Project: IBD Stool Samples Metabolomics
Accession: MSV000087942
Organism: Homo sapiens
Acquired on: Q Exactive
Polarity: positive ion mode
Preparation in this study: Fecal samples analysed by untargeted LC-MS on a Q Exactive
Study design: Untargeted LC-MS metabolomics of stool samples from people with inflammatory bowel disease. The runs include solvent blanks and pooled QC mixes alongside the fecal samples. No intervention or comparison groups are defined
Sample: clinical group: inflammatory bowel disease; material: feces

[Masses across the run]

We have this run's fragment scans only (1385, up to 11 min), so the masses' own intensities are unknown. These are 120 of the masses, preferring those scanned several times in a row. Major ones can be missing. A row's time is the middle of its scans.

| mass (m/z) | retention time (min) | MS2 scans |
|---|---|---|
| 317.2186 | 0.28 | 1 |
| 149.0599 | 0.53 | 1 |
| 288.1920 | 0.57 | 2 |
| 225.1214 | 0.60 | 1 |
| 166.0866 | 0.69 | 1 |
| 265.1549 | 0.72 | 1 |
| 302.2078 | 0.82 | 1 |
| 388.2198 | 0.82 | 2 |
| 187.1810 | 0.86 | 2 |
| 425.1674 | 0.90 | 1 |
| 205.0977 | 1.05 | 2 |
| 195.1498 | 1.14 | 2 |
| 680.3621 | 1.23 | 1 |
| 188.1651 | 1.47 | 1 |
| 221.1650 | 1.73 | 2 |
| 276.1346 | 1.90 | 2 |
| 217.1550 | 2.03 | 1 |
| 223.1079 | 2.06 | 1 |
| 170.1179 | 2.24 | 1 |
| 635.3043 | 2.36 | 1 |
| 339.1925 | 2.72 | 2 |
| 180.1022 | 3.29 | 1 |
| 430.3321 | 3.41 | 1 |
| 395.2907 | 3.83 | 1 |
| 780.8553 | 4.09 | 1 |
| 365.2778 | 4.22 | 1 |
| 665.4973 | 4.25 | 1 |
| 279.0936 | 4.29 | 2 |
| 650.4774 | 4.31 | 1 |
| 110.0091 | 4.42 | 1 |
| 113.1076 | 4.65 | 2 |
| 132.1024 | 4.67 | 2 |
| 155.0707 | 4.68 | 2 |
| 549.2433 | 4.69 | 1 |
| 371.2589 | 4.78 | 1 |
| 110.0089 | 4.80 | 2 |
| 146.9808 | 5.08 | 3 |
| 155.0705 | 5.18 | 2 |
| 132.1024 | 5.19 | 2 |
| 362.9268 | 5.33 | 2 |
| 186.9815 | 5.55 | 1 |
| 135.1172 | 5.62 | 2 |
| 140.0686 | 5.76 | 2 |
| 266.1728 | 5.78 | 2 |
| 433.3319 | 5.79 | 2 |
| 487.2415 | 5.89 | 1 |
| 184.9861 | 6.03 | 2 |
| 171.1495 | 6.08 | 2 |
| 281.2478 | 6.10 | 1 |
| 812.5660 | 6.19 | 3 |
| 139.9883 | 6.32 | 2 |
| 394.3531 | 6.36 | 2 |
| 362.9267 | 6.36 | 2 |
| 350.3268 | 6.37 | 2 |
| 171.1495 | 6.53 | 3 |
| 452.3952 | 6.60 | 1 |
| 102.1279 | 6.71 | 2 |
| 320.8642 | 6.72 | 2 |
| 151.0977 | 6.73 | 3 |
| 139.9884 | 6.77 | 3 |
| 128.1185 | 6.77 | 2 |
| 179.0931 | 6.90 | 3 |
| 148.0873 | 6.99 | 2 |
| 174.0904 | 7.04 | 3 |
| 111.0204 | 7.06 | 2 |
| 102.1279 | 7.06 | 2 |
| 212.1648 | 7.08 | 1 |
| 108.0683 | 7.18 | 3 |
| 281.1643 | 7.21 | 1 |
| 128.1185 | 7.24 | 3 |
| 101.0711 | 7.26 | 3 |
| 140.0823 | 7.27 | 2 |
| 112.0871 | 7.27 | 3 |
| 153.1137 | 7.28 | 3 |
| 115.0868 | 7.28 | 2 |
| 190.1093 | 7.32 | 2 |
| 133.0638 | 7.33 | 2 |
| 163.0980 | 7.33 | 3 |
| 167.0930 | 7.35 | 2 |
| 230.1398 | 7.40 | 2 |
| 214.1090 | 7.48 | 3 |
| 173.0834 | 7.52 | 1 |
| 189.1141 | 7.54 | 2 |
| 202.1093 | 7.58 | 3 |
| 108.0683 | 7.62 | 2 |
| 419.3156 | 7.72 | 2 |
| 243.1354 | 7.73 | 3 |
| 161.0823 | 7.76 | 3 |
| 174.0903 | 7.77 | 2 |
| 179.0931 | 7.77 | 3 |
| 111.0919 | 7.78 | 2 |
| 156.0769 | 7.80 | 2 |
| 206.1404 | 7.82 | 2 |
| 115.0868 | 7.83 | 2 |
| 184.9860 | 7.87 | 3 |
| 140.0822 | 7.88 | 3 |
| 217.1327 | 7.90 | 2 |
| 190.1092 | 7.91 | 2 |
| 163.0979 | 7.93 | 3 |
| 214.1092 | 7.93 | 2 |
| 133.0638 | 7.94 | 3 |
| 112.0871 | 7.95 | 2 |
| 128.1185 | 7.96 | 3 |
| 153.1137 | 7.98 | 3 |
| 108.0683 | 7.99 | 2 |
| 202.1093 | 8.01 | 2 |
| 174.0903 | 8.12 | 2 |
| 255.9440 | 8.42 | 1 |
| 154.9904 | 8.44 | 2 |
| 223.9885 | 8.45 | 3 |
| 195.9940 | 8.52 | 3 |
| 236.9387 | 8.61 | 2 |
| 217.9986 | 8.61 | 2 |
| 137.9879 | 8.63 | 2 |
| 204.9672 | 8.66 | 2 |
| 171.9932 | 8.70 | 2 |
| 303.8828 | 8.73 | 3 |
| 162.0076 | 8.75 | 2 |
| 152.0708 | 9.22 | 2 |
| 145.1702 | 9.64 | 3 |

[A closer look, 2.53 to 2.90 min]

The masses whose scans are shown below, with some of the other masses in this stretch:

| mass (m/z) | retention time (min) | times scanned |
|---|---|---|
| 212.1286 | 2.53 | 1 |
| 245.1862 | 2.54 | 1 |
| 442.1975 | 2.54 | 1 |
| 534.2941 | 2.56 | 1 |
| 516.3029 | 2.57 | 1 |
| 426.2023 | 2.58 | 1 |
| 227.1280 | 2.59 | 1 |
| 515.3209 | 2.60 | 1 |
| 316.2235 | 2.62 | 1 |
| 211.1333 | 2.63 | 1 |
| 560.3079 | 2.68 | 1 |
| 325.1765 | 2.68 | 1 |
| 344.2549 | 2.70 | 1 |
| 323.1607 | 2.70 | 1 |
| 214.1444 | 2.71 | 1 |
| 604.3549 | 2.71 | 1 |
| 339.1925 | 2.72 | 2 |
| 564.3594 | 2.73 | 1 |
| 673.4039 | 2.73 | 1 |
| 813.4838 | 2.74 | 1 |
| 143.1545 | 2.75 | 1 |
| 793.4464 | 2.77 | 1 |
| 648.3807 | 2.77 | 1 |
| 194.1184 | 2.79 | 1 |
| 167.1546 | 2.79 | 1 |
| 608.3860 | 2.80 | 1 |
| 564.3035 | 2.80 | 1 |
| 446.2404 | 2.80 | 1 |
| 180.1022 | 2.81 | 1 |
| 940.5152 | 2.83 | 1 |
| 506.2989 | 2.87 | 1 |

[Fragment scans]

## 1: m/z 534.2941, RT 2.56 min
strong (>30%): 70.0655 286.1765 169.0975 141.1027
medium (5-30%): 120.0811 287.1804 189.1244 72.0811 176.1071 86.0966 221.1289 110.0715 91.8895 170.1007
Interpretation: Low-mass fragments fit 169.0975 C8H13N2O2+, 141.1027 C7H13N2O+, 120.0811 C8H10N+, 110.0715 C5H8N3+, 86.0966 C5H12N+, 72.0811 C4H10N+, 70.0655 C4H8N+.

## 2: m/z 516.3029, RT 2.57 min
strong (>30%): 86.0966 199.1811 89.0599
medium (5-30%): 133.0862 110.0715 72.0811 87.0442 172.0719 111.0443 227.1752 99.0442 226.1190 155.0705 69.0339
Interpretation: Likely formula C23H41N5O8 ([M+H]+, ion C23H42N5O8+). This scan alone may not settle the call.
Peak formulas, by exact mass:
- 69.0339 C4H5O+
- 72.0811 C4H10N+
- 86.0966 C5H12N+
- 87.0442 C4H7O2+
- 89.0599 C4H9O2+
- 99.0442 C5H7O2+
- 110.0715 C5H8N3+
- 111.0443 C6H7O2+
- 133.0862 C6H13O3+
- 155.0705 C8H11O3+
- 172.0719 C6H10N3O3+
- 199.1811 C11H23N2O+
- 226.1190 C10H16N3O3+
- 227.1752 C12H23N2O2+

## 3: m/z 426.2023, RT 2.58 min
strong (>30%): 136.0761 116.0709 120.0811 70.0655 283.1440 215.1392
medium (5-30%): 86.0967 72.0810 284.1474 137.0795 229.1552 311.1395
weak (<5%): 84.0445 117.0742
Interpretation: [M+H]+ of C23H27N3O5; probably Phe-Tyr-Pro, NC(Cc1ccccc1)C(=O)NC(Cc1ccc(O)cc1)C(=O)N1CCCC1C(=O)O or a near isomer. Likely class: Carboxylic acids and derivatives.
Peak formulas, by exact mass:
- 70.0655 C4H8N+
- 72.0810 C4H10N+
- 84.0445 C4H6NO+
- 86.0967 C5H12N+
- 116.0709 C5H10NO2+
- 120.0811 C8H10N+
- 136.0761 C8H10NO+
- 215.1392 C10H19N2O3+
- 229.1552 C11H21N2O3+
- 283.1440 C17H19N2O2+
- 311.1395 C18H19N2O3+

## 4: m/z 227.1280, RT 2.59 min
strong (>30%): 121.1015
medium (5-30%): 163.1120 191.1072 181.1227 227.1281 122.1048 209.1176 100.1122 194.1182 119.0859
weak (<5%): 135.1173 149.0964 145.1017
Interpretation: The ion is C12H19O4+.
Peak formulas, by exact mass:
- 119.0859 C9H11+
- 121.1015 C9H13+
- 135.1173 C10H15+
- 149.0964 C10H13O+
- 163.1120 C11H15O+
- 181.1227 C11H17O2+
- 191.1072 C12H15O2+
- 209.1176 C12H17O3+
- 227.1281 C12H19O4+ precursor

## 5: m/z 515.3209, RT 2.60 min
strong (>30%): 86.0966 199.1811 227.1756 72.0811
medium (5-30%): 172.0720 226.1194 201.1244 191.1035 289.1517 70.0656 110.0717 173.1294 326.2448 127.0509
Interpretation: Low-mass fragments fit 172.0720 C6H10N3O3+, 127.0509 C5H7N2O2+, 110.0717 C5H8N3+, 86.0966 C5H12N+, 72.0811 C4H10N+, 70.0656 C4H8N+.

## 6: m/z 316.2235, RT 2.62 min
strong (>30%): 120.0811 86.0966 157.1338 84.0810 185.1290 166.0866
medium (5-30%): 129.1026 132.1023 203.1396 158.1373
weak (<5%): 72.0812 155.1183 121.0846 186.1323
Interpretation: Likely formula C15H29N3O4 ([M+H]+, ion C15H30N3O4+).
Peak formulas, by exact mass:
- 72.0812 C4H10N+
- 84.0810 C5H10N+
- 86.0966 C5H12N+
- 120.0811 C8H10N+
- 129.1026 C6H13N2O+
- 132.1023 C6H14NO2+
- 155.1183 C8H15N2O+
- 157.1338 C8H17N2O+
- 166.0866 C9H12NO2+
- 185.1290 C9H17N2O2+
- 203.1396 C9H19N2O3+

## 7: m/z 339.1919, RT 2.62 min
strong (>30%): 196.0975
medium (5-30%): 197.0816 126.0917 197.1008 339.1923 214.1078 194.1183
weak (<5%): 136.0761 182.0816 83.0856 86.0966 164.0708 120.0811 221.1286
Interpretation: Ion formula probably C17H27N2O5+. This ion alone may not settle the call.
Peak formulas, by exact mass:
- 126.0917 C7H12NO+
- 136.0761 C8H10NO+
- 182.0816 C9H12NO3+
- 194.1183 C11H16NO2+
- 196.0975 C10H14NO3+
- 197.0816 C10H13O4+
- 214.1078 C10H16NO4+
- 339.1923 C17H27N2O5+ precursor

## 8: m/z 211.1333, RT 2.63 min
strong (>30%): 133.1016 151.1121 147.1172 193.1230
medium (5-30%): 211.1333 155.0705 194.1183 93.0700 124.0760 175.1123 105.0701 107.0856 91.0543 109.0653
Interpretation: Likely Jasmonic acid, CCC=CCC1C(=O)CCC1CC(=O)O (C12H18O3, [M+H]+).
Possible structures for C12H18O3 [M+H]+ (probability):
- 80% Jasmonic acid, CCC=CCC1C(=O)CCC1CC(=O)O
- 20% none of these
Peak formulas, by exact mass:
- 91.0543 C7H7+
- 93.0700 C7H9+
- 105.0701 C8H9+
- 107.0856 C8H11+
- 109.0653 C7H9O+
- 133.1016 C10H13+
- 147.1172 C11H15+
- 151.1121 C10H15O+ (*C1CCC(=O)C1CC=CCC)
- 155.0705 C8H11O3+ (*CC1C(=O)CCC1CC(=O)O)
- 175.1123 C12H15O+
- 193.1230 C12H17O2+
- 211.1333 C12H19O3+ precursor

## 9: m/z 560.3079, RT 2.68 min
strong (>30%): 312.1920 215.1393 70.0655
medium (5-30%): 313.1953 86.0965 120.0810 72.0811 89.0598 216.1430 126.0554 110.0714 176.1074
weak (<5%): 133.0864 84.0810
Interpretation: Likely formula C28H41N5O7 ([M+H]+, ion C28H42N5O7+). Likely class: Polypeptides. This scan alone may not settle the call.
Possible structures for C28H41N5O7 [M+H]+ (probability):
- 19% CC(C)C(NC(=O)C1CCCN1C(=O)C1CCCN1C(=O)C(NC(=O)C(N)Cc1ccccc1)C(C)O)C(=O)O (in silico)
- 81% none of these
Peak formulas, by exact mass:
- 70.0655 C4H8N+
- 72.0811 C4H10N+
- 84.0810 C5H10N+
- 86.0965 C5H12N+
- 110.0714 C5H8N3+
- 120.0810 C8H10N+
- 126.0554 C6H8NO2+
- 176.1074 C11H14NO+
- 215.1393 C10H19N2O3+
- 312.1920 C15H26N3O4+

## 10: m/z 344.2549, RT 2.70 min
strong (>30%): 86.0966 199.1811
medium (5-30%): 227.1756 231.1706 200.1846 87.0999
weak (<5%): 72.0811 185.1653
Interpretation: Likely formula C17H33N3O4 ([M+H]+, ion C17H34N3O4+).
Possible structures for C17H33N3O4 [M+H]+ (probability):
- 18% Ile-Ile-Val, CCC(C)C(N)C(=O)NC(C(=O)NC(C(=O)O)C(C)C)C(C)CC
- 7% Leu-Ile-Val, CCC(C)C(NC(=O)C(N)CC(C)C)C(=O)NC(C(=O)O)C(C)C
- 7% Ile-Leu-Val, CCC(C)C(N)C(=O)NC(CC(C)C)C(=O)NC(C(=O)O)C(C)C
- 5% Leu-Leu-Val, CC(C)CC(N)C(=O)NC(CC(C)C)C(=O)NC(C(=O)O)C(C)C
- 63% none of these
Peak formulas, by exact mass:
- 72.0811 C4H10N+
- 86.0966 C5H12N+
- 185.1653 C10H21N2O+
- 199.1811 C11H23N2O+
- 227.1756 C12H23N2O2+
- 231.1706 C11H23N2O3+

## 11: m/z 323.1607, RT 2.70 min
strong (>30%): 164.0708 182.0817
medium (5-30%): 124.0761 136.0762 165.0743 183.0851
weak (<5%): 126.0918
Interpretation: Ion formula probably C16H23N2O5+.
Peak formulas, by exact mass:
- 124.0761 C7H10NO+
- 136.0762 C8H10NO+
- 164.0708 C9H10NO2+
- 182.0817 C9H12NO3+

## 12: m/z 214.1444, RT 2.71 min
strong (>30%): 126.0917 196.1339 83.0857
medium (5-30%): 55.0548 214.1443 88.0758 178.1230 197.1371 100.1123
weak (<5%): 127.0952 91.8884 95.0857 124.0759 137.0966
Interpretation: The ion is C11H20NO3+.
Peak formulas, by exact mass:
- 55.0548 C4H7+
- 83.0857 C6H11+
- 88.0758 C4H10NO+
- 100.1123 C6H14N+
- 126.0917 C7H12NO+
- 178.1230 C11H16NO+
- 196.1339 C11H18NO2+
- 214.1443 C11H20NO3+ precursor

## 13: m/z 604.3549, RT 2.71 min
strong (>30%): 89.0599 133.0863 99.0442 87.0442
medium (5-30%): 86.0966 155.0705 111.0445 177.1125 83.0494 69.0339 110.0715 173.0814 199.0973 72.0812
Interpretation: The ion is C26H54NO14+.
Peak formulas, by exact mass:
- 69.0339 C4H5O+
- 83.0494 C5H7O+
- 87.0442 C4H7O2+
- 89.0599 C4H9O2+
- 99.0442 C5H7O2+
- 111.0445 C6H7O2+
- 133.0863 C6H13O3+
- 155.0705 C8H11O3+
- 173.0814 C8H13O4+
- 177.1125 C8H17O4+
- 199.0973 C10H15O4+

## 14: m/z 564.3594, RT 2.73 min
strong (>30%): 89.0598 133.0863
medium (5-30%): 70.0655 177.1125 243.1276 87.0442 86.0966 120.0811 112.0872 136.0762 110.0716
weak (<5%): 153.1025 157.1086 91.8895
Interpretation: Likely dodecaethylene glycol, OCCOCCOCCOCCOCCOCCOCCOCCOCCOCCOCCOCCO (C24H50O13, [M+NH4]+). Likely class: Organooxygen compounds.
Possible structures for C24H50O13 [M+NH4]+ (probability):
- 73% dodecaethylene glycol, OCCOCCOCCOCCOCCOCCOCCOCCOCCOCCOCCOCCO
- 27% none of these
Peak formulas, by exact mass:
- 87.0442 C4H7O2+
- 89.0598 C4H9O2+ (*CCOCCO)
- 133.0863 C6H13O3+ (*CCOCCOCCO)
- 177.1125 C8H17O4+ (*CCOCCOCCOCCO)

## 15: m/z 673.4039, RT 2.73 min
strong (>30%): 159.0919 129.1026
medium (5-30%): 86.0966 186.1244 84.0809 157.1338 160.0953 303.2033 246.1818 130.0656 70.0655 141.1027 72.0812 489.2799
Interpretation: Likely formula C33H52N8O7 ([M+H]+, ion C33H53N8O7+). Likely class: Polypeptides.
Peak formulas, by exact mass:
- 70.0655 C4H8N+
- 72.0812 C4H10N+
- 84.0809 C5H10N+
- 86.0966 C5H12N+
- 129.1026 C6H13N2O+
- 130.0656 C9H8N+
- 141.1027 C7H13N2O+
- 157.1338 C8H17N2O+
- 159.0919 C10H11N2+
- 186.1244 C8H16N3O2+
- 246.1818 C11H24N3O3+
- 303.2033 C13H27N4O4+
- 489.2799 C19H37N8O7+

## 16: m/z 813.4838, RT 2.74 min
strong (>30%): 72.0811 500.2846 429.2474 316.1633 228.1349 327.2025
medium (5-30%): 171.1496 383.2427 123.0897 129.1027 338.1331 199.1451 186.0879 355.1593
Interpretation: Low-mass fragments fit 171.1496 C9H19N2O+, 129.1027 C6H13N2O+, 72.0811 C4H10N+.

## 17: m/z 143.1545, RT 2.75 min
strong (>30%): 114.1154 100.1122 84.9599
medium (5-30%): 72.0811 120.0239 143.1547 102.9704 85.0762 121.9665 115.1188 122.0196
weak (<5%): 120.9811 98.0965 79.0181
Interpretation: Likely formula C8H18N2 ([M+H]+, ion C8H19N2+).
Peak formulas, by exact mass:
- 72.0811 C4H10N+
- 85.0762 C4H9N2+
- 98.0965 C6H12N+
- 100.1122 C6H14N+
- 143.1547 C8H19N2+ precursor

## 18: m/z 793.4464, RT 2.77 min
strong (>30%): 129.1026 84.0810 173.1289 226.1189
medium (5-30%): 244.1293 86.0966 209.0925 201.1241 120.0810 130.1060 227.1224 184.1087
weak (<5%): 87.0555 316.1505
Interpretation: Likely formula C37H60N8O11 ([M+H]+, ion C37H61N8O11+).
Peak formulas, by exact mass:
- 84.0810 C5H10N+
- 86.0966 C5H12N+
- 120.0810 C8H10N+
- 129.1026 C6H13N2O+
- 173.1289 C8H17N2O2+
- 184.1087 C8H14N3O2+
- 201.1241 C9H17N2O3+
- 209.0925 C10H13N2O3+
- 226.1189 C10H16N3O3+
- 244.1293 C10H18N3O4+

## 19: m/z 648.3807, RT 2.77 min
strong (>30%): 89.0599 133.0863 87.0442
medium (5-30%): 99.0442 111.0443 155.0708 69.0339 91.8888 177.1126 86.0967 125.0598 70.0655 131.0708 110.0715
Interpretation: Likely formula C28H54O15 ([M+NH4]+, ion C28H58NO15+).
Peak formulas, by exact mass:
- 69.0339 C4H5O+
- 87.0442 C4H7O2+
- 89.0599 C4H9O2+
- 99.0442 C5H7O2+
- 111.0443 C6H7O2+
- 125.0598 C7H9O2+
- 131.0708 C6H11O3+
- 133.0863 C6H13O3+
- 155.0708 C8H11O3+
- 177.1126 C8H17O4+

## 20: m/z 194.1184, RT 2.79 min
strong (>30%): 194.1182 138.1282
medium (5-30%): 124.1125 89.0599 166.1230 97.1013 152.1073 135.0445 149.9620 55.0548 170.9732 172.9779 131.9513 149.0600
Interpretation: Ion formula probably C11H16NO2+. This scan alone may not settle the call.
Peak formulas, by exact mass:
- 55.0548 C4H7+
- 97.1013 C7H13+
- 124.1125 C8H14N+
- 135.0445 C8H7O2+
- 138.1282 C9H16N+
- 149.0600 C9H9O2+
- 152.1073 C9H14NO+
- 166.1230 C10H16NO+
- 194.1182 C11H16NO2+ precursor

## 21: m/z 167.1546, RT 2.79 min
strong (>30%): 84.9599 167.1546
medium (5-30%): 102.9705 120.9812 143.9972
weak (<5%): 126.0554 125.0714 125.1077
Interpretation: Ion formula probably C10H19N2+. This spectrum alone may not be enough to confirm it. Much of the strong signal is not assigned to this ion.

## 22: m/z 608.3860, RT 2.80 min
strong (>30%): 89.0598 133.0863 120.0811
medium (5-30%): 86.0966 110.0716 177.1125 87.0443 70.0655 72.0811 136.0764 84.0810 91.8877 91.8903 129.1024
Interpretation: The ion is C26H58NO14+. Likely class: Organooxygen compounds.
Peak formulas, by exact mass:
- 87.0443 C4H7O2+
- 89.0598 C4H9O2+
- 133.0863 C6H13O3+
- 177.1125 C8H17O4+

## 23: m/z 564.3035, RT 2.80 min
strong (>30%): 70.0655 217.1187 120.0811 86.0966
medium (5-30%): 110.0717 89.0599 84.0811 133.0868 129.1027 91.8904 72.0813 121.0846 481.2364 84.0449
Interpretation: Likely formula C27H41N5O8 ([M+H]+, ion C27H42N5O8+). Likely class: Polypeptides.
Peak formulas, by exact mass:
- 70.0655 C4H8N+
- 72.0813 C4H10N+
- 84.0449 C4H6NO+
- 84.0811 C5H10N+
- 86.0966 C5H12N+
- 110.0717 C5H8N3+
- 120.0811 C8H10N+
- 129.1027 C6H13N2O+
- 217.1187 C9H17N2O4+

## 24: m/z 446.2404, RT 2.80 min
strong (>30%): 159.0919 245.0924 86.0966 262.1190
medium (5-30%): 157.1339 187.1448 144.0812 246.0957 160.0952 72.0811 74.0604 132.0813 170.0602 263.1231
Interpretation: Likely formula C22H31N5O5 ([M+H]+, ion C22H32N5O5+). Likely class: Polypeptides.
Possible structures for C22H31N5O5 [M+H]+ (probability):
- 7% CC(C)CC(NC(=O)C(C)N)C(=O)NC(Cc1c[nH]c2ccccc12)C(=O)NCC(=O)O (in silico)
- 3% CCC(C)C(NC(=O)C(C)N)C(=O)NC(Cc1c[nH]c2ccccc12)C(=O)NCC(=O)O (in silico)
- 90% none of these
Peak formulas, by exact mass:
- 72.0811 C4H10N+
- 74.0604 C3H8NO+
- 86.0966 C5H12N+
- 132.0813 C9H10N+
- 144.0812 C10H10N+
- 157.1339 C8H17N2O+
- 159.0919 C10H11N2+
- 170.0602 C11H8NO+
- 187.1448 C9H19N2O2+
- 245.0924 C13H13N2O3+
- 262.1190 C13H16N3O3+

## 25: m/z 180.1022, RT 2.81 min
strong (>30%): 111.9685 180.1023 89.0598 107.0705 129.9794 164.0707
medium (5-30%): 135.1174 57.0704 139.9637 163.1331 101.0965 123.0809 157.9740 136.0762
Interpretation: Ion formula probably C10H14NO2+. Possibly formed in the source.

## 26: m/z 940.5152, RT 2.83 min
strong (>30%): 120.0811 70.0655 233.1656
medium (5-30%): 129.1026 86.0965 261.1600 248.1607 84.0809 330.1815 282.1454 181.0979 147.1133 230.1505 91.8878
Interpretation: Likely formula C46H69N9O12 ([M+H]+, ion C46H70N9O12+). Likely class: Polypeptides.
Peak formulas, by exact mass:
- 70.0655 C4H8N+
- 84.0809 C5H10N+
- 86.0965 C5H12N+
- 120.0811 C8H10N+
- 129.1026 C6H13N2O+
- 147.1133 C6H15N2O2+
- 181.0979 C9H13N2O2+
- 230.1505 C10H20N3O3+
- 233.1656 C14H21N2O+
- 248.1607 C10H22N3O4+
- 261.1600 C15H21N2O2+
- 282.1454 C13H20N3O4+
- 330.1815 C18H24N3O3+

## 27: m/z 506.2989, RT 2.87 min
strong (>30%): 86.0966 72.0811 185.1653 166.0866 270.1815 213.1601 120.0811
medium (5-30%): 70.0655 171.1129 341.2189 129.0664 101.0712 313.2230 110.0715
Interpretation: Likely formula C25H39N5O6 ([M+H]+, ion C25H40N5O6+). Likely class: Polypeptides.
Peak formulas, by exact mass:
- 70.0655 C4H8N+
- 72.0811 C4H10N+
- 86.0966 C5H12N+
- 101.0712 C4H9N2O+
- 110.0715 C5H8N3+
- 120.0811 C8H10N+
- 129.0664 C5H9N2O2+
- 166.0866 C9H12NO2+
- 171.1129 C8H15N2O2+
- 185.1653 C10H21N2O+
- 213.1601 C11H21N2O2+
- 270.1815 C13H24N3O3+
- 341.2189 C16H29N4O4+

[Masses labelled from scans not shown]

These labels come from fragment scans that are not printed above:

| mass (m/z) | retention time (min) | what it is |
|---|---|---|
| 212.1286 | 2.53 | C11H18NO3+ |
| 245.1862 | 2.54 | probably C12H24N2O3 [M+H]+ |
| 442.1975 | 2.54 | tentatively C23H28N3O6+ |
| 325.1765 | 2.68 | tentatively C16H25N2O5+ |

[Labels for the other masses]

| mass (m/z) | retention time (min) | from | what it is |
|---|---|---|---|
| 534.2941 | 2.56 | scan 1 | unknown |
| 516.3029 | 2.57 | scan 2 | probably C23H41N5O8 [M+H]+ |
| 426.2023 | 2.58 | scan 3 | likely Phe-Tyr-Pro or an isomer, C23H27N3O5 [M+H]+ |
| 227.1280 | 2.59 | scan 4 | C12H19O4+ |
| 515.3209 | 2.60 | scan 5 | unknown |
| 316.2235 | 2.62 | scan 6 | probably C15H29N3O4 [M+H]+ |
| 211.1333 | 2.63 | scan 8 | likely Jasmonic acid, C12H18O3 [M+H]+ |
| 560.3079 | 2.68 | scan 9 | probably C28H41N5O7 [M+H]+ |
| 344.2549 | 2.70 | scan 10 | probably C17H33N3O4 [M+H]+ |
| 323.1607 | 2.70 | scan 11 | tentatively C16H23N2O5+ |
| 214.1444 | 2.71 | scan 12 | C11H20NO3+ |
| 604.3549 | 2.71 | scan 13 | C26H54NO14+ |
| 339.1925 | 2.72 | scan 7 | tentatively C17H27N2O5+ |
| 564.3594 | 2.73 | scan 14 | likely dodecaethylene glycol, C24H50O13 [M+NH4]+, usually a lab contaminant |
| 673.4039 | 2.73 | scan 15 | probably C33H52N8O7 [M+H]+ |
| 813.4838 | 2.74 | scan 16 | unknown |
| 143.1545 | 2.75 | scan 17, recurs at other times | probably C8H18N2 [M+H]+ (perhaps background, or a peak's tail) |
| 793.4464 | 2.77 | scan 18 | probably C37H60N8O11 [M+H]+ |
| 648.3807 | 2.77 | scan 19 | probably C28H54O15 [M+NH4]+ |
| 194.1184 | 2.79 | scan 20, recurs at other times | tentatively C11H16NO2+ (perhaps background, or a peak's tail) |
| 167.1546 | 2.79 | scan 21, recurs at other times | tentatively C10H19N2+ (the spectrum may be mixed) (perhaps background, or a peak's tail) |
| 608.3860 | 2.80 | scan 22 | C26H58NO14+ |
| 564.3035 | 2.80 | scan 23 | probably C27H41N5O8 [M+H]+ |
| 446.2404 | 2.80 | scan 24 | probably C22H31N5O5 [M+H]+ |
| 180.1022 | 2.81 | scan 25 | tentatively C10H14NO2+ |
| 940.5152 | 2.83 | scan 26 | probably C46H69N9O12 [M+H]+ |
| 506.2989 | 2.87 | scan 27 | probably C25H39N5O6 [M+H]+ |